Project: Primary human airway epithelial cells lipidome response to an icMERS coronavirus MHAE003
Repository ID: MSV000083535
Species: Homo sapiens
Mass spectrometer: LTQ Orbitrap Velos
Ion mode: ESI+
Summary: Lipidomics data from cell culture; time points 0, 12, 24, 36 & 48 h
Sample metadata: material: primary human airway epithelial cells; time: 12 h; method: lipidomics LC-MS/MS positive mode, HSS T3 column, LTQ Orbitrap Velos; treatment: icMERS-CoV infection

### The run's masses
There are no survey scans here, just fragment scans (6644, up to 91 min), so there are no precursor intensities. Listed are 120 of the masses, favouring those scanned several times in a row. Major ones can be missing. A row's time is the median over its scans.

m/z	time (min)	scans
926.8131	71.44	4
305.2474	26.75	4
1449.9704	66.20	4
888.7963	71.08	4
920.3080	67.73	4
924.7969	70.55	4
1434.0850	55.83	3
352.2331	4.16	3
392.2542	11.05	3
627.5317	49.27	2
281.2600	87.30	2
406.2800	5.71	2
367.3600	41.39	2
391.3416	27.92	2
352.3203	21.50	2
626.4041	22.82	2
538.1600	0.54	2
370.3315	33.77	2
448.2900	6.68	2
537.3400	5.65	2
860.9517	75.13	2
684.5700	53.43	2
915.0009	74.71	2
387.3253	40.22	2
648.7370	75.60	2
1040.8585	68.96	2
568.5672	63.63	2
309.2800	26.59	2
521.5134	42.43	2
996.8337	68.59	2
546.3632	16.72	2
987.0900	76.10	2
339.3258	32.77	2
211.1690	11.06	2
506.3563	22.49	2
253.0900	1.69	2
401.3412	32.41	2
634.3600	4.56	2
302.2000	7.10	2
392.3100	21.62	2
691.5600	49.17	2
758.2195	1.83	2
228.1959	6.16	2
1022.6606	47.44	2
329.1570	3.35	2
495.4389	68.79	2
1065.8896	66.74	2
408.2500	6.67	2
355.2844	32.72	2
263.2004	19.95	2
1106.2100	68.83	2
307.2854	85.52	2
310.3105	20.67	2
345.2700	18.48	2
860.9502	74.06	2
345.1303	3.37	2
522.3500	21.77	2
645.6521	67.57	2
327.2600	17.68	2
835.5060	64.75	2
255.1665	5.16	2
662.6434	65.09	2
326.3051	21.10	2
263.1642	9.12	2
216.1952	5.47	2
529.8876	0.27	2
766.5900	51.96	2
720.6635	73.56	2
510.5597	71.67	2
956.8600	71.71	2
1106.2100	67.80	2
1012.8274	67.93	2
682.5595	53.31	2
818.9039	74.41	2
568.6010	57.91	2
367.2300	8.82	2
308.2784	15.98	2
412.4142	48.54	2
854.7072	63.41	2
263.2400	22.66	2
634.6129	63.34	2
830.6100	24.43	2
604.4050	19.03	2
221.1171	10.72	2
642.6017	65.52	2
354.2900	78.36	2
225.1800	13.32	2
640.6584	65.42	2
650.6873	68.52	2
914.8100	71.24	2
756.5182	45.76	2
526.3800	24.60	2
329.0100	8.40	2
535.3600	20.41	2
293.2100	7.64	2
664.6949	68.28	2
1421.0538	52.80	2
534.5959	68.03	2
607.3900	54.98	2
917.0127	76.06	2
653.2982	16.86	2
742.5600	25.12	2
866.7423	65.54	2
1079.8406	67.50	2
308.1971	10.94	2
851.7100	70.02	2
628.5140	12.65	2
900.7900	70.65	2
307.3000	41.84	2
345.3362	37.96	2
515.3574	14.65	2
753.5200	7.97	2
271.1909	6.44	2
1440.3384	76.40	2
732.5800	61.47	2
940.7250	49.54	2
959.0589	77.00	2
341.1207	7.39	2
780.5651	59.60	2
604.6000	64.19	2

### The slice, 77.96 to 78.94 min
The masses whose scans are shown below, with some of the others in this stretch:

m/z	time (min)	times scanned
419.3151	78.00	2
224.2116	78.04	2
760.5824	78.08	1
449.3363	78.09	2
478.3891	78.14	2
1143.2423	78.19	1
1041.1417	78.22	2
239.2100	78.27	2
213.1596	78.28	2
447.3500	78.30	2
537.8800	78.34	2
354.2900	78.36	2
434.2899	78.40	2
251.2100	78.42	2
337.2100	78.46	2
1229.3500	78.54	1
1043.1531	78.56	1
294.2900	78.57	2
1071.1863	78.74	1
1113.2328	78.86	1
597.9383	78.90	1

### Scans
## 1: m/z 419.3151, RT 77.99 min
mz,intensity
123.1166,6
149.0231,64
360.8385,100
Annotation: Ion C26H43O4+, likely [M+H]+ of C26H42O4; structure open.

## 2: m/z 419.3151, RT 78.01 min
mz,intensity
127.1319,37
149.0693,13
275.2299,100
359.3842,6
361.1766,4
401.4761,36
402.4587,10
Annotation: Best ion formula, uncertain: C26H43O4+. This scan alone may not settle the call. Much of the strong signal is not assigned to this ion.

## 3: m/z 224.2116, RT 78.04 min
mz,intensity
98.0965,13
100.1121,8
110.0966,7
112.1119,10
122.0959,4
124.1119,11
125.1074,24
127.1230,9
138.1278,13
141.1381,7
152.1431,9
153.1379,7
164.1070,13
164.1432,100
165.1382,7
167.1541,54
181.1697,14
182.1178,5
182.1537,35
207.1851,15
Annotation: Ion C13H26N3+, likely [M+H]+ of C13H25N3; structure open. Confidence 0.87.
Annotated peaks: 98.0965: C6H12N+ (loss of C7H14N2); 100.1121: C6H14N+ (loss of C7H12N2); 110.0966: C7H12N+ (loss of C6H14N2); 112.1119: C7H14N+ (loss of C6H12N2); 122.0959: C8H12N+ (loss of C5H14N2); 124.1119: C8H14N+ (loss of C5H12N2); 125.1074: C7H13N2+ (loss of C6H13N); 127.1230: C7H15N2+ (loss of C6H11N); 138.1278: C9H16N+ (loss of C4H10N2); 141.1381: C8H17N2+ (loss of C5H9N); 152.1431: C10H18N+ (loss of C3H8N2); 153.1379: C9H17N2+ (loss of C4H9N); 164.1432: C11H18N+ (loss of C2H8N2); 165.1382: C10H17N2+ (loss of C3H9N); 167.1541: C10H19N2+ (loss of C3H7N); 181.1697: C11H21N2+ (loss of C2H5N); 207.1851: C13H23N2+ (loss of NH3)
Candidates for C13H25N3 [M+H]+, with the chance of each: CC(C)C1N2CC3(C)CN1CC(C)(C2)C3N (0.11); something else (0.89)

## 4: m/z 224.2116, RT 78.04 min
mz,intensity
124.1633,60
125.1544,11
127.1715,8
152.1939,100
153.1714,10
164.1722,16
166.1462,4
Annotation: Composition C13H26N3+; not identified further. This scan alone may not settle the call. Much of the strong signal is not assigned to this ion.

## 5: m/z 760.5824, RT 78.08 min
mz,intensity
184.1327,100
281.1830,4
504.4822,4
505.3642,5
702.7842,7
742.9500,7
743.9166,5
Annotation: Probably PC 34:1, C42H82NO8P, as [M+H]+. Confidence 0.89.
Annotated peaks: 184.1327: C10H18NO2+; 505.3642: C27H54O6P+

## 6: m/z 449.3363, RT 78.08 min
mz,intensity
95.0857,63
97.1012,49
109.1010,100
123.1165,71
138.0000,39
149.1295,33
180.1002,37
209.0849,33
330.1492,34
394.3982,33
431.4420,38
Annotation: Best ion formula, uncertain: C26H45N2O4+. Confidence 0.68.
Annotated peaks: 95.0857: C7H11+; 97.1012: C7H13+; 109.1010: C8H13+; 123.1165: C9H15+

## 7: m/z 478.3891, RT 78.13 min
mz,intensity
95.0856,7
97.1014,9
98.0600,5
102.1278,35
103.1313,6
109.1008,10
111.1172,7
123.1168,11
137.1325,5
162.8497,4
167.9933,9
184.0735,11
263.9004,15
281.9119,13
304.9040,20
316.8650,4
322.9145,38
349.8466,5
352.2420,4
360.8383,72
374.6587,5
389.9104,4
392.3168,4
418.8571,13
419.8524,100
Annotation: Low-mass fragments fit 123.1168 C9H15+, 111.1172 C8H15+, 109.1008 C8H13+, 102.1278 C6H16N+, 97.1014 C7H13+, 95.0856 C7H11+. Formula: undetermined. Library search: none.

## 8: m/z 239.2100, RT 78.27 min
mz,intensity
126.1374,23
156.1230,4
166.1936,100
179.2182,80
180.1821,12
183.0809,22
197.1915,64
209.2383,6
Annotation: Composition C14H27N2O+; not identified further. This scan alone may not settle the call. Much of the strong signal is not assigned to this ion.

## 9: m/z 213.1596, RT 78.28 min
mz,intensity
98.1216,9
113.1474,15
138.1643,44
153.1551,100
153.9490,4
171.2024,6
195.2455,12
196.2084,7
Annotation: Composition C11H21N2O2+; not identified further. This scan alone may not settle the call. Much of the strong signal is not assigned to this ion.

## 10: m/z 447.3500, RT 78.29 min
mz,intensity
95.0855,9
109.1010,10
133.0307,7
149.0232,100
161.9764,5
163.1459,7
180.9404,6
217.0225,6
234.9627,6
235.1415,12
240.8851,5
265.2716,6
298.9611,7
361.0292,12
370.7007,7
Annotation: Low-mass fragments fit 109.1010 C8H13+, 95.0855 C7H11+. Formula: undetermined. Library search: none.

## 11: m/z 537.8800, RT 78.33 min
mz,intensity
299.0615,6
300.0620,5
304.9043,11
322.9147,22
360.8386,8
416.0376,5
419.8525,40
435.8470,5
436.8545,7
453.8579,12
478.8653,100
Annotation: Reads as inorganic or metal-containing ion. Confidence 0.80.

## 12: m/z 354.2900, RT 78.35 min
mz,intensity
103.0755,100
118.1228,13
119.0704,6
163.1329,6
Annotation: Low-mass fragments fit 119.0704 C5H11O3+, 118.1228 C6H16NO+, 103.0755 C5H11O2+. Formula: undetermined. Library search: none.

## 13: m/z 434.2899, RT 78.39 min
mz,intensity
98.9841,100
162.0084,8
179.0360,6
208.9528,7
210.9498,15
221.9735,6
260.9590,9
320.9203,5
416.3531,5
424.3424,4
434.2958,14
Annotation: Best ion formula, uncertain: C25H40NO5+. This scan alone may not settle the call. Much of the strong signal is not assigned to this ion.

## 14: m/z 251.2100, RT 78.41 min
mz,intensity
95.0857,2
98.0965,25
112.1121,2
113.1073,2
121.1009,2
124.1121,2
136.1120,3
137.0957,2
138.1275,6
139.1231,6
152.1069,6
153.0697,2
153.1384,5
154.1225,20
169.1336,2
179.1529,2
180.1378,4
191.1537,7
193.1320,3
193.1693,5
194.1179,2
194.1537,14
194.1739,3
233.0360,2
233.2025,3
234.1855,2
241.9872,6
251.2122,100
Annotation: Tentative formulas, best first: C15H27N2O+, score 0.86. Top candidate: [M+H]+ of C15H26N2O. Assuming C15H27N2O+: fragments: 234.1855 C15H24NO+, 233.2025 C15H25N2+, 194.1537 C12H20NO+, 193.1693 C12H21N2+, 191.1537 C12H19N2+, 180.1378 C11H18NO+, 169.1336 C9H17N2O+, 154.1225 C9H16NO+, 153.1384 C9H17N2+, 152.1069 C9H14NO+, 139.1231 C8H15N2+, 138.1275 C9H16N+, 137.0957 C9H13O+, 136.1120 C9H14N+, 124.1121 C8H14N+, 121.1009 C9H13+, 113.1073 C6H13N2+, 112.1121 C7H14N+, 98.0965 C6H12N+, 95.0857 C7H11+. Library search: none.

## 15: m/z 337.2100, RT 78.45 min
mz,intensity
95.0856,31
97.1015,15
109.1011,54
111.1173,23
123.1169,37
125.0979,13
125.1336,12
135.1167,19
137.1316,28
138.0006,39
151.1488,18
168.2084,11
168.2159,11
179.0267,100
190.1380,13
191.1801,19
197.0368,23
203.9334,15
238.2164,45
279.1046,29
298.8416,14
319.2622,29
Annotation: Low-mass fragments fit 151.1488 C11H19+, 137.1316 C10H17+, 135.1167 C10H15+, 123.1169 C9H15+, 111.1173 C8H15+, 109.1011 C8H13+, 97.1015 C7H13+, 95.0856 C7H11+. Formula: undetermined. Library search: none.

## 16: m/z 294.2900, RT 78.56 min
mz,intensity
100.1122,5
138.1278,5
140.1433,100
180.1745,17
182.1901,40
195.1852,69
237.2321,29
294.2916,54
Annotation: Ion C18H36N3+, likely [M+H]+ of C18H35N3; structure open. Confidence 0.87.
Annotated peaks: 100.1122: C6H14N+ (loss of C12H22N2); 138.1278: C9H16N+ (loss of C9H20N2); 140.1433: C9H18N+ (loss of C9H18N2); 180.1745: C12H22N+ (loss of C6H14N2); 182.1901: C12H24N+ (loss of C6H12N2); 195.1852: C12H23N2+ (loss of C6H13N); 237.2321: C15H29N2+ (loss of C3H7N); 294.2916: precursor

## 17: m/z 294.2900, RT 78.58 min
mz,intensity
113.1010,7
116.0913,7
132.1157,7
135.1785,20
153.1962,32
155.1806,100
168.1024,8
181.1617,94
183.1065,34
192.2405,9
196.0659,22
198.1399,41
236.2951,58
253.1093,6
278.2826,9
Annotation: Composition C18H36N3+; not identified further. This scan alone may not settle the call. Much of the strong signal is not assigned to this ion.

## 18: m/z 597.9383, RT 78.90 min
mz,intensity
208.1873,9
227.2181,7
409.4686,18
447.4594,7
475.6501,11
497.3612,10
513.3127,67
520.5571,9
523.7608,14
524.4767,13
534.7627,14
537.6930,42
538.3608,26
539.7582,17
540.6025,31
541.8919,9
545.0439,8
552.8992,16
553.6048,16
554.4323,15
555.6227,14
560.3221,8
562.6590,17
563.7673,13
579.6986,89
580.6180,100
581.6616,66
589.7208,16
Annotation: Reads as inorganic or metal-containing ion. Confidence 0.65.

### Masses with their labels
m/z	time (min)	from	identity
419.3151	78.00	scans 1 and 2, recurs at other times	probably C26H42O4 [M+H]+ (perhaps background, or a peak's tail)
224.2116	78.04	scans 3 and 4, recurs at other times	probably C13H25N3 [M+H]+ (perhaps background, or a peak's tail)
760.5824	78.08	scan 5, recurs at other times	likely PC 34:1, C42H82NO8P [M+H]+ (perhaps background, or a peak's tail)
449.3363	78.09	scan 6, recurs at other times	tentatively C26H45N2O4+ (perhaps background, or a peak's tail)
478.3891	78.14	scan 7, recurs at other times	unknown (perhaps background, or a peak's tail)
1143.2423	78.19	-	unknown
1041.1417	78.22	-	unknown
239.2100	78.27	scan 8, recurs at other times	probably C14H27N2O+ (the spectrum may be mixed) (perhaps background, or a peak's tail)
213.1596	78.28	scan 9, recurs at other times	probably C11H21N2O2+ (the spectrum may be mixed) (perhaps background, or a peak's tail)
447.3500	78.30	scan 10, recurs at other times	unknown (perhaps background, or a peak's tail)
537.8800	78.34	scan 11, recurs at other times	probably an inorganic or metal-containing ion (perhaps background, or a peak's tail)
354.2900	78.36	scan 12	unknown
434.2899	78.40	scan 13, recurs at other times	tentatively C25H40NO5+ (the spectrum may be mixed) (perhaps background, or a peak's tail)
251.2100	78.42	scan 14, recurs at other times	unknown (perhaps background, or a peak's tail)
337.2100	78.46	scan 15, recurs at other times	unknown (perhaps background, or a peak's tail)
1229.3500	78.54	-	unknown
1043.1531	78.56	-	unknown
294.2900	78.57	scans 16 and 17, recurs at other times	probably C18H35N3 [M+H]+ (perhaps background, or a peak's tail)
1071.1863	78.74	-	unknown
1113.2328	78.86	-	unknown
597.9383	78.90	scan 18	probably an inorganic or metal-containing ion